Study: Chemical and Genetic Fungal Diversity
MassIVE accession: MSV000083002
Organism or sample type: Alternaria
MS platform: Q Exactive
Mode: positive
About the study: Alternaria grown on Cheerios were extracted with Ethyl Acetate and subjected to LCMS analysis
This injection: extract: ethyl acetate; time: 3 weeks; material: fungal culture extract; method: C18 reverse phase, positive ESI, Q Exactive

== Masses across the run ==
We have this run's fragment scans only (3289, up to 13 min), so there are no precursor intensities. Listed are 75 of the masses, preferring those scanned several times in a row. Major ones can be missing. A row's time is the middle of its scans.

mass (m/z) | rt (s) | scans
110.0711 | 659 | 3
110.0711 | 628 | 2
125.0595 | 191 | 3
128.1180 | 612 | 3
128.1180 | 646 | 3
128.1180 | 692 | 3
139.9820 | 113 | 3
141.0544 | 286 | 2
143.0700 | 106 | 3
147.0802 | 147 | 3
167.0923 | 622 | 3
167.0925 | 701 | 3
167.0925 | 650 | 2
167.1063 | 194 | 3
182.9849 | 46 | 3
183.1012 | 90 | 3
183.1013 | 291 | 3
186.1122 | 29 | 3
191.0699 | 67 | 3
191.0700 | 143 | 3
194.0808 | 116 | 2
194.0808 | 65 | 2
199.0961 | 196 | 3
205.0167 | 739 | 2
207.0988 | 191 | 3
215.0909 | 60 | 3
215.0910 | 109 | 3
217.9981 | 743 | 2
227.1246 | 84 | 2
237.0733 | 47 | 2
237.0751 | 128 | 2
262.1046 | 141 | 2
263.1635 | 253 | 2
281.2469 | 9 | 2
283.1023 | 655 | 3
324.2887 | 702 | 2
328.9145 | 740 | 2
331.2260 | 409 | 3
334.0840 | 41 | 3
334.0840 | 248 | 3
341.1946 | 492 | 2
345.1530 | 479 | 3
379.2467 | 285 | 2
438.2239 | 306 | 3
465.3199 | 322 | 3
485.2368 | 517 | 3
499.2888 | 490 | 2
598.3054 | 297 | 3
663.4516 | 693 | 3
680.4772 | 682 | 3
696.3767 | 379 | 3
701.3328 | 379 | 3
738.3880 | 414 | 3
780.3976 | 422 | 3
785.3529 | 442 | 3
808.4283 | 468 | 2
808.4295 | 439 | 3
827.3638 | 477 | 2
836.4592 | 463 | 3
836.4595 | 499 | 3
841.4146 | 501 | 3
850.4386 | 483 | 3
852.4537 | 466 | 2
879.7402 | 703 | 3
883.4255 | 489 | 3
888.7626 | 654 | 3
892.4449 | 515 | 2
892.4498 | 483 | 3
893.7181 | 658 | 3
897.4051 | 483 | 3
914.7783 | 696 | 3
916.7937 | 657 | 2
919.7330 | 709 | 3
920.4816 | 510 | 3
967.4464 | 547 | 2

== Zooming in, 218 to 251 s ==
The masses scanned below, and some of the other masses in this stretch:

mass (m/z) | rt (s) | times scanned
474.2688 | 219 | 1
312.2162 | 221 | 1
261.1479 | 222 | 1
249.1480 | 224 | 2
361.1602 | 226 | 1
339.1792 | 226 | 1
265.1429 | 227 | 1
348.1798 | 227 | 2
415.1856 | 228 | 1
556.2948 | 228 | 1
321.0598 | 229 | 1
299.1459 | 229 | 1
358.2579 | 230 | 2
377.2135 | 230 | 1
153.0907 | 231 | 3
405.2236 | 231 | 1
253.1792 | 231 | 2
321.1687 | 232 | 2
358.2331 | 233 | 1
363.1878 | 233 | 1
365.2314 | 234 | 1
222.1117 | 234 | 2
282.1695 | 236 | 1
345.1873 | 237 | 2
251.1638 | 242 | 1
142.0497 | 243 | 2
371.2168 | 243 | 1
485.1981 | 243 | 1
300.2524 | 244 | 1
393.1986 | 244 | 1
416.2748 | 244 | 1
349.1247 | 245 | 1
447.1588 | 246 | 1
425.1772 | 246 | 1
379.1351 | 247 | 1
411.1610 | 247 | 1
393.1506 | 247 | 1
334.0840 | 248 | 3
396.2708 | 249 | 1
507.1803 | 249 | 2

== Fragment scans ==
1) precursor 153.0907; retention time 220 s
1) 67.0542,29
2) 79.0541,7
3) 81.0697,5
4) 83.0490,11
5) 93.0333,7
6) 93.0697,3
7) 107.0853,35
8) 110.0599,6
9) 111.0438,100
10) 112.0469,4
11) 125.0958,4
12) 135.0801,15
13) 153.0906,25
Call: Composition C9H13O2+; not identified further.
Peak formulas, by exact mass: 67.0542 C5H7+ loss of C4H6O2; 79.0541 C6H7+ loss of C3H6O2; 81.0697 C6H9+ loss of C3H4O2; 83.0490 C5H7O+ loss of C4H6O; 93.0333 C6H5O+ loss of C3H8O; 107.0853 C8H11+ loss of CH2O2; 111.0438 C6H7O2+ loss of C3H6; 135.0801 C9H11O+ loss of H2O; 153.0906 precursor

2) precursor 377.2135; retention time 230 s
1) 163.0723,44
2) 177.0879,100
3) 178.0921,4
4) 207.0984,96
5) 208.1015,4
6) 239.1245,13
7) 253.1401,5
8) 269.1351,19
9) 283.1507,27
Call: C14H28N6O6, [M+H]+, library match (level 2). SMILES COCN(CO)c1nc(N(COC)COC)nc(N(COC)COC)n1.
Peak formulas, by exact mass: 163.0723 C6H7N6+; 177.0879 C7H9N6+; 207.0984 C8H11N6O+; 283.1507 C11H19N6O3+

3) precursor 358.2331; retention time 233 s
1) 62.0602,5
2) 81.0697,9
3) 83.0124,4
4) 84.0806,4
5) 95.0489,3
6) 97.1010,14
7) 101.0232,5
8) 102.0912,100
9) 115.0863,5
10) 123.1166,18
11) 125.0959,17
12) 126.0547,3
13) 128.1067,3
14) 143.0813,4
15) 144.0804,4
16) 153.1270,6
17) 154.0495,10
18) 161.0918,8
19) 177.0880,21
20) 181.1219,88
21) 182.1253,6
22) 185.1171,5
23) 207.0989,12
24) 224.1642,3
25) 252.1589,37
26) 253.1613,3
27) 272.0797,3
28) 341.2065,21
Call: Likely formula C17H28N2O5 ([M+NH4]+, ion C17H32N3O5+).
Peak formulas, by exact mass: 62.0602 C2H8NO+; 81.0697 C6H9+; 83.0124 C4H3O2+; 97.1010 C7H13+; 101.0232 C4H5O3+; 102.0912 C5H12NO+; 115.0863 C5H11N2O+; 123.1166 C9H15+; 125.0959 C8H13O+; 144.0804 C10H10N+; 153.1270 C10H17O+; 154.0495 C7H8NO3+; 161.0918 C6H13N2O3+; 181.1219 C11H17O2+; 185.1171 C10H17O3+; 252.1589 C14H22NO3+; 341.2065 C17H29N2O5+ loss of NH3

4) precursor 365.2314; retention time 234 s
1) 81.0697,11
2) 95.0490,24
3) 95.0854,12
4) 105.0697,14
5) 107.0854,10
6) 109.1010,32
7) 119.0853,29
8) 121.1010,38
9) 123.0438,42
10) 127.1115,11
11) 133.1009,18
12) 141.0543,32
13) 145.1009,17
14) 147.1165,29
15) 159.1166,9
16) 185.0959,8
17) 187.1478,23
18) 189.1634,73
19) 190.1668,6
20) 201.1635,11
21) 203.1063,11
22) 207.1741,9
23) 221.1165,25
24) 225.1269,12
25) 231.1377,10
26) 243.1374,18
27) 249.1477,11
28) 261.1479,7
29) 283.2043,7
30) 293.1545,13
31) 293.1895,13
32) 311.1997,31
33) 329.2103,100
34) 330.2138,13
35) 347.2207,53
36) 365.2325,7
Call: Composition C21H33O5+; not identified further.
Peak formulas, by exact mass: 81.0697 C6H9+; 95.0490 C6H7O+; 95.0854 C7H11+; 105.0697 C8H9+; 107.0854 C8H11+; 109.1010 C8H13+; 119.0853 C9H11+; 121.1010 C9H13+; 123.0438 C7H7O2+; 127.1115 C8H15O+; 133.1009 C10H13+; 141.0543 C7H9O3+; 145.1009 C11H13+; 147.1165 C11H15+; 159.1166 C12H15+; 185.0959 C13H13O+; 187.1478 C14H19+; 189.1634 C14H21+; 201.1635 C15H21+; 203.1063 C13H15O2+; 207.1741 C14H23O+; 221.1165 C13H17O3+; 231.1377 C15H19O2+; 249.1477 C15H21O3+; 261.1479 C16H21O3+; 283.2043 C20H27O+; 293.1895 C21H25O+; 311.1997 C21H27O2+ loss of 3 H2O; 329.2103 C21H29O3+ loss of 2 H2O; 347.2207 C21H31O4+ loss of H2O; 365.2325 precursor

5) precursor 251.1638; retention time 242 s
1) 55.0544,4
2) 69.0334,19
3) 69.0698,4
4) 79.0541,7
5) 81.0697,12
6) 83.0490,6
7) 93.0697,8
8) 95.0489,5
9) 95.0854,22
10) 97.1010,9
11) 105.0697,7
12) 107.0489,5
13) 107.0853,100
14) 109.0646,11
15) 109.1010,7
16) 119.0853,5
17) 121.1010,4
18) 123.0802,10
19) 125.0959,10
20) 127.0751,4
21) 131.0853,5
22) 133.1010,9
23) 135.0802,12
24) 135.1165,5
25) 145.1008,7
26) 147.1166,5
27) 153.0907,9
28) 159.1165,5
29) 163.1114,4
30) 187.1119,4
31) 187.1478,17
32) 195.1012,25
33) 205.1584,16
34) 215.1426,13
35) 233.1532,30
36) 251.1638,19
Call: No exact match. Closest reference: Rupestonic acid, C=C(C(=O)O)C1CCC(C)C2CC(=O)C(C)=C2C1 ([M+H]+ 249.1485), shifted by +2.0157 (+H2). (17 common, 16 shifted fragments) That gives C15H22O3 ([M+H]+). The link is tentative.
Peak formulas, by exact mass: 55.0544 C4H7+; 69.0334 C4H5O+; 79.0541 C6H7+; 81.0697 C6H9+; 83.0490 C5H7O+; 93.0697 C7H9+; 95.0489 C6H7O+; 95.0854 C7H11+; 97.1010 C7H13+; 105.0697 C8H9+; 107.0853 C8H11+; 109.0646 C7H9O+; 109.1010 C8H13+; 119.0853 C9H11+; 121.1010 C9H13+; 123.0802 C8H11O+; 125.0959 C8H13O+; 131.0853 C10H11+; 133.1010 C10H13+; 135.0802 C9H11O+; 135.1165 C10H15+; 145.1008 C11H13+; 147.1166 C11H15+; 153.0907 C9H13O2+ loss of C6H10O; 159.1165 C12H15+ loss of C3H8O3; 163.1114 C11H15O+ loss of C4H8O2; 187.1119 C13H15O+; 187.1478 C14H19+ loss of CH2O2 + H2O; 205.1584 C14H21O+ loss of CH2O2; 215.1426 C15H19O+ loss of 2 H2O; 233.1532 C15H21O2+ loss of H2O; 251.1638 precursor

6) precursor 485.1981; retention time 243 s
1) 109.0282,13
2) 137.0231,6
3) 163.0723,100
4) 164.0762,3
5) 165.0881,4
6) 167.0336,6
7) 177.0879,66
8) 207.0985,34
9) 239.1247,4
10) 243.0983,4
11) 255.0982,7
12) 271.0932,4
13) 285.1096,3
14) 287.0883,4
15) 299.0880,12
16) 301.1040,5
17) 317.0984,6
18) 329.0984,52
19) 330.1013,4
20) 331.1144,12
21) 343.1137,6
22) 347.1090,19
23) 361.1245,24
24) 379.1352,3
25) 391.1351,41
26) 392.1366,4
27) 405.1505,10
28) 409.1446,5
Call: By mass alone: 109.0282 C6H5O2+.

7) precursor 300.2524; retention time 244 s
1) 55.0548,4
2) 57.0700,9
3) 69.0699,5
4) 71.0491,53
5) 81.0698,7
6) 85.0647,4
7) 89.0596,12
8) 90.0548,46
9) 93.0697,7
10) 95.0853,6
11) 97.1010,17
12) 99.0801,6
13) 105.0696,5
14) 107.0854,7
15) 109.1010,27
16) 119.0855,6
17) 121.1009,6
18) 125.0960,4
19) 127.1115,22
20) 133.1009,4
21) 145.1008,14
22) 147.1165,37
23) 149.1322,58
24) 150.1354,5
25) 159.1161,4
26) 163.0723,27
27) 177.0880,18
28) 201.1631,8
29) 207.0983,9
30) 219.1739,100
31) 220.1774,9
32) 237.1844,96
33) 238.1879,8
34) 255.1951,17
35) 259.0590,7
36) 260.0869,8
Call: Precursor loses C2H7N to 255.1951. Tentative formulas, best first: C17H34NO3+, score 0.71. If right, neutral C17H33NO3, [M+H]+. Under C17H34NO3+: fragments: 255.1951 C15H27O3+, 237.1844 C15H25O2+, 219.1739 C15H23O+, 201.1631 C15H21+, 159.1161 C12H15+, 149.1322 C11H17+, 147.1165 C11H15+, 145.1008 C11H13+, 127.1115 C8H15O+, 121.1009 C9H13+, 119.0855 C9H11+, 109.1010 C8H13+, 107.0854 C8H11+, 105.0696 C8H9+, 99.0801 C6H11O+, 97.1010 C7H13+, 95.0853 C7H11+, 93.0697 C7H9+, 90.0548 C3H8NO2+, 81.0698 C6H9+, 71.0491 C4H7O+, 69.0699 C5H9+, 57.0700 C4H9+.

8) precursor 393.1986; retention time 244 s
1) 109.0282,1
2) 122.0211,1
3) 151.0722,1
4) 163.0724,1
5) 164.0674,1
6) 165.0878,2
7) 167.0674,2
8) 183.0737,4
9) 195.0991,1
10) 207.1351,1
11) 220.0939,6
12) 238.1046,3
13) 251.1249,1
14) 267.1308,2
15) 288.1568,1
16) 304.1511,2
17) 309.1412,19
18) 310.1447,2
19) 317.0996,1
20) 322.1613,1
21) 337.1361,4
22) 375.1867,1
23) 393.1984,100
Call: Likely formula C18H30N2O6 ([M+Na]+, ion C18H30N2NaO6+). This scan alone may not settle the call.
Peak formulas, by exact mass: 109.0282 C6H5O2+; 122.0211 C4H5NNaO2+; 151.0722 C7H12NaO2+; 163.0724 C8H12NaO2+; 165.0878 C8H14NaO2+; 167.0674 C7H12NaO3+; 183.0737 C6H12N2NaO3+; 207.1351 C11H20NaO2+; 220.0939 C10H15NNaO3+; 238.1046 C10H17NNaO4+; 251.1249 C12H20NaO4+; 267.1308 C11H20N2NaO4+; 288.1568 C15H23NNaO3+; 304.1511 C15H23NNaO4+ loss of C3H7NO2; 309.1412 C13H22N2NaO5+ loss of C5H8O; 322.1613 C15H25NNaO5+ loss of C3H5NO; 337.1361 C14H22N2NaO6+ loss of C4H8; 393.1984 precursor
Ranked candidates for C18H30N2O6 [M+Na]+: 0.06 CC(C)OCCOCc1ccc(OCC(O)CN(N=O)C(C)C)cc1O (in silico); 0.03 CC(C)OCCOCc1ccc(OCC(O)CN(N=O)C(C)C)c(O)c1 (in silico); 0.03 CC(CO)OCCOCc1ccc(OCC(O)CN(N=O)C(C)C)cc1 (in silico); 0.88 something else

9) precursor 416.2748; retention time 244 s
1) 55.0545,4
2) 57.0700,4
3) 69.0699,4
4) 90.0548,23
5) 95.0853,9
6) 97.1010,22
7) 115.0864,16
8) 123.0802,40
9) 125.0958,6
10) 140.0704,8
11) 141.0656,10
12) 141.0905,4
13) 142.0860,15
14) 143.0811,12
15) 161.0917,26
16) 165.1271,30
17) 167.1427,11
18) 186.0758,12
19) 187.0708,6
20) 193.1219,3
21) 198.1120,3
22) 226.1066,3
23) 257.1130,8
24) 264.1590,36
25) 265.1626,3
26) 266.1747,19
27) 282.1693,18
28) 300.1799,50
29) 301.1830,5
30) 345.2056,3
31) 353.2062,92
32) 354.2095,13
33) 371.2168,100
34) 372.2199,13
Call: Precursor loses C2H7N to 371.2168. By mass alone: 167.1427 C11H19O+, 165.1271 C11H17O+, 161.0917 C6H13N2O3+, 143.0811 C6H11N2O2+, 142.0860 C7H12NO2+, 141.0656 C6H9N2O2+, 140.0704 C7H10NO2+, 125.0958 C8H13O+, 123.0802 C8H11O+, 115.0864 C5H11N2O+, 97.1010 C7H13+, 95.0853 C7H11+, 90.0548 C3H8NO2+. Tentative formulas, best first: C20H38N3O6+, score 0.37.

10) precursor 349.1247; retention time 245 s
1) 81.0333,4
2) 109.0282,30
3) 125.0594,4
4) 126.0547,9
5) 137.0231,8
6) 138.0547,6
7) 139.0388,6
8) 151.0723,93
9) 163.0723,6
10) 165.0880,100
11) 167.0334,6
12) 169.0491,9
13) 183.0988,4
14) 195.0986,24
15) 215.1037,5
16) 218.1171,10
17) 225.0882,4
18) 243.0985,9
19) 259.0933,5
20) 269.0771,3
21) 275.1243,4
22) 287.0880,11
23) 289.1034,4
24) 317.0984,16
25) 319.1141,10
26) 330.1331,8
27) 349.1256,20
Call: Tentative composition C16H22NaO7+. Another ion of the same compound would help confirm this.
Peak formulas, by exact mass: 109.0282 C6H5O2+; 125.0594 C7H9O2+; 137.0231 C7H5O3+; 139.0388 C7H7O3+; 151.0723 C7H12NaO2+; 163.0723 C8H12NaO2+; 165.0880 C8H14NaO2+; 167.0334 C8H7O4+; 169.0491 C8H9O4+; 183.0988 C8H16NaO3+; 195.0986 C9H16NaO3+; 215.1037 C12H16NaO2+; 225.0882 C13H14NaO2+; 243.0985 C13H16NaO3+; 259.0933 C13H16NaO4+ loss of C3H6O3; 275.1243 C14H20NaO4+ loss of C2H2O3; 287.0880 C14H16NaO5+ loss of C2H6O2; 289.1034 C14H18NaO5+ loss of C2H4O2; 317.0984 C15H18NaO6+ loss of CH4O; 319.1141 C15H20NaO6+ loss of CH2O; 349.1256 precursor

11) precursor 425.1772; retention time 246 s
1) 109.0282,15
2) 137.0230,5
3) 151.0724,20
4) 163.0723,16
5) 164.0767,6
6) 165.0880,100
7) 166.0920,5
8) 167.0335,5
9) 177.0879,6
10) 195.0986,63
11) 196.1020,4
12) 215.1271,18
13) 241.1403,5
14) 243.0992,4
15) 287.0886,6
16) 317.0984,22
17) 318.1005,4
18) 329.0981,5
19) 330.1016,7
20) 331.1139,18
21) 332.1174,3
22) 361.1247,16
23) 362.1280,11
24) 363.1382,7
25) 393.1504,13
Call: Precursor loses CH4O to 393.1504. By mass alone: 109.0282 C6H5O2+.

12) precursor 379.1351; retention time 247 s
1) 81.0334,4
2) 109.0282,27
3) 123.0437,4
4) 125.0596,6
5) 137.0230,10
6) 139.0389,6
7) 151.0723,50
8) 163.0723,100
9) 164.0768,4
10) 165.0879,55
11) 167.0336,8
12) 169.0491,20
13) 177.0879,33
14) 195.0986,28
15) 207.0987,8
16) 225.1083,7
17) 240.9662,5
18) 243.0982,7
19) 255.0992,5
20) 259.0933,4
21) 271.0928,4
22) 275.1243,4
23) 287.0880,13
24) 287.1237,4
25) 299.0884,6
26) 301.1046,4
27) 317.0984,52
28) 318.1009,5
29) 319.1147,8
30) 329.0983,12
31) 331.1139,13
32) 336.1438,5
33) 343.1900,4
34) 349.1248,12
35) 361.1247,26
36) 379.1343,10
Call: Tentative composition C17H24NaO8+. Another ion of the same compound would help confirm this.
Peak formulas, by exact mass: 109.0282 C6H5O2+; 125.0596 C7H9O2+; 137.0230 C7H5O3+; 139.0389 C7H7O3+; 151.0723 C7H12NaO2+; 163.0723 C8H12NaO2+; 165.0879 C8H14NaO2+; 167.0336 C8H7O4+; 169.0491 C8H9O4+; 177.0879 C9H14NaO2+; 195.0986 C9H16NaO3+; 207.0987 C10H16NaO3+; 225.1083 C10H18NaO4+; 243.0982 C13H16NaO3+; 255.0992 C14H16NaO3+; 287.0880 C14H16NaO5+ loss of C3H8O3; 301.1046 C15H18NaO5+ loss of C2H6O3; 317.0984 C15H18NaO6+ loss of C2H6O2; 319.1147 C15H20NaO6+ loss of C2H4O2; 331.1139 C16H20NaO6+ loss of CH4O2; 349.1248 C16H22NaO7+ loss of CH2O; 361.1247 C17H22NaO7+ loss of H2O; 379.1343 precursor

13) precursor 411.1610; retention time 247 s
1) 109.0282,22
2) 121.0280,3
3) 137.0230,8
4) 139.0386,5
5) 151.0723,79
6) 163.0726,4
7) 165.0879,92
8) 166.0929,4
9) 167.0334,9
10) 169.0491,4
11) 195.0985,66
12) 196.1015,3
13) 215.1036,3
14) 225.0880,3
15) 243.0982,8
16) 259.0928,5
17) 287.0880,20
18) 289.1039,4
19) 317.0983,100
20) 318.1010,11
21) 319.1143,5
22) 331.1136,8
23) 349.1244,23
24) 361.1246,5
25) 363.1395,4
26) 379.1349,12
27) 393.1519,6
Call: Precursor loses CH4O to 379.1349. By mass alone: 139.0386 C7H7O3+, 109.0282 C6H5O2+. Tentative formulas, best first: C18H28NaO9+, score 0.32.

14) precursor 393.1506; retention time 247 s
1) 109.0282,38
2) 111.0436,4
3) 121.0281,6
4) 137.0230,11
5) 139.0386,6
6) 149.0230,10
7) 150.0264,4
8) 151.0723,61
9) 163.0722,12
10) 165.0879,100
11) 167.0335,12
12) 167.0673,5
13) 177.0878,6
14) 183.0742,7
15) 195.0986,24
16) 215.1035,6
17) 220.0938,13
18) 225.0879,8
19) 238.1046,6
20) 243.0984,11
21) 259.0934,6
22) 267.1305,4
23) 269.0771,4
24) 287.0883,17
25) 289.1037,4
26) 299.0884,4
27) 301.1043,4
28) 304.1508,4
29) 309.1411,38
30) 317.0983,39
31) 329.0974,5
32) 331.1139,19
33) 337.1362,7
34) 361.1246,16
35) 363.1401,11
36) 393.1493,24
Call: Precursor loses CH2O to 363.1401, CH4O to 361.1246. By mass alone: 139.0386 C7H7O3+, 109.0282 C6H5O2+.

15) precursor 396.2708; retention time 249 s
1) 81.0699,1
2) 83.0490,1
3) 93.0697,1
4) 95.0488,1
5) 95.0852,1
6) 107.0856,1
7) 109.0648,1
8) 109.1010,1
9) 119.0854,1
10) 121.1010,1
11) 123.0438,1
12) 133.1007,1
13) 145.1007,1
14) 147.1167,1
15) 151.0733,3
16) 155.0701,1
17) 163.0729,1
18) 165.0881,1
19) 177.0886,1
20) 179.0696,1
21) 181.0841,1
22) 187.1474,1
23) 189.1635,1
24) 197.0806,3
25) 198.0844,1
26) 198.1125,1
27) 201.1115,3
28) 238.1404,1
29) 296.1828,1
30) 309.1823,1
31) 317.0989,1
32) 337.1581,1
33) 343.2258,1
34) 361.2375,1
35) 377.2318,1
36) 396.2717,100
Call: Likely formula C20H39NO5 ([M+Na]+, ion C20H39NNaO5+). Another ion of the same compound would help confirm this.
Peak formulas, by exact mass: 81.0699 C6H9+; 83.0490 C5H7O+; 93.0697 C7H9+; 95.0488 C6H7O+; 95.0852 C7H11+; 107.0856 C8H11+; 109.0648 C7H9O+; 109.1010 C8H13+; 119.0854 C9H11+; 121.1010 C9H13+; 123.0438 C7H7O2+; 133.1007 C10H13+; 145.1007 C11H13+; 147.1167 C11H15+; 151.0733 C7H12NaO2+; 155.0701 C8H11O3+; 163.0729 C8H12NaO2+; 165.0881 C8H14NaO2+; 177.0886 C9H14NaO2+; 179.0696 C10H11O3+; 181.0841 C8H14NaO3+; 187.1474 C14H19+; 189.1635 C14H21+; 197.0806 C10H13O4+; 198.1125 C10H16NO3+; 201.1115 C10H17O4+; 238.1404 C11H21NNaO3+; 296.1828 C14H27NNaO4+; 396.2717 precursor

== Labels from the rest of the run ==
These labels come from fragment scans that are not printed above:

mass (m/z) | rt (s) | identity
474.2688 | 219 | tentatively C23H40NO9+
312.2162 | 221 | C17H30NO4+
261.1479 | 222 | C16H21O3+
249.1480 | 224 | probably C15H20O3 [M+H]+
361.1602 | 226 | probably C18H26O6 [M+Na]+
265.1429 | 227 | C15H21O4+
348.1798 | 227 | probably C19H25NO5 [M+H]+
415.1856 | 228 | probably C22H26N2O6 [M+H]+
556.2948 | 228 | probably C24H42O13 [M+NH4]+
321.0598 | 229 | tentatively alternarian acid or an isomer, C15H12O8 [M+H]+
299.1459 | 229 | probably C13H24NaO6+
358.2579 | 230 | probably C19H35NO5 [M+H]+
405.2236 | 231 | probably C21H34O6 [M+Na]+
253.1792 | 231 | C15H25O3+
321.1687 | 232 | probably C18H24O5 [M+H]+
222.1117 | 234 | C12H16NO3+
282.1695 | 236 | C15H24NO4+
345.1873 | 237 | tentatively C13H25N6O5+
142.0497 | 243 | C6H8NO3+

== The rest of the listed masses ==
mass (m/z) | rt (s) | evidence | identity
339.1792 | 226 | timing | probably [M+H]+ of the molecule that gives 361.1602 (C18H26O6)
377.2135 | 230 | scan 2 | putatively COCN(CO)c1nc(N(COC)COC)nc(N(COC)COC)n1, C14H28N6O6 [M+H]+, usually a lab contaminant
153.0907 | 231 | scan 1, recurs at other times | C9H13O2+ (perhaps background, or a peak's tail)
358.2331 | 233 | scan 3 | probably C17H28N2O5 [M+NH4]+
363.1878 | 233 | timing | probably [M+Na]+ of the molecule that gives 358.2331 (C17H28N2O5)
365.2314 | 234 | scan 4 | C21H33O5+
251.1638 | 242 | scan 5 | probably C15H22O3 [M+H]+
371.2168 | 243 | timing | probably [M+H]+ of the molecule that gives 393.1986 (C18H30N2O6)
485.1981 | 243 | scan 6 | unlabelled
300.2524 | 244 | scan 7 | unlabelled
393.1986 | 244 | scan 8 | probably C18H30N2O6 [M+Na]+
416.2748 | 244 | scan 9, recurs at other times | unlabelled (perhaps background, or a peak's tail)
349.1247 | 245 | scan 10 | tentatively C16H22NaO7+
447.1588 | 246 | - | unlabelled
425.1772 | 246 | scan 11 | unlabelled
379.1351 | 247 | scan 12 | tentatively C17H24NaO8+
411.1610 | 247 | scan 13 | unlabelled
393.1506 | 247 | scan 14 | unlabelled
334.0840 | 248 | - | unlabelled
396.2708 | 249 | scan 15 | probably C20H39NO5 [M+Na]+
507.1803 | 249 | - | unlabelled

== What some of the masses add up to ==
- At 226 s, 2 masses probably come from one molecule, C18H26O6: 361.1602 [M+Na]+ and 339.1792 [M+H]+.
- At 233 s, 2 masses probably come from one molecule, C17H28N2O5: 358.2331 [M+NH4]+ and 363.1878 [M+Na]+.
- At 244 s, 2 masses probably come from one molecule, C18H30N2O6: 393.1986 [M+Na]+ and 371.2168 [M+H]+.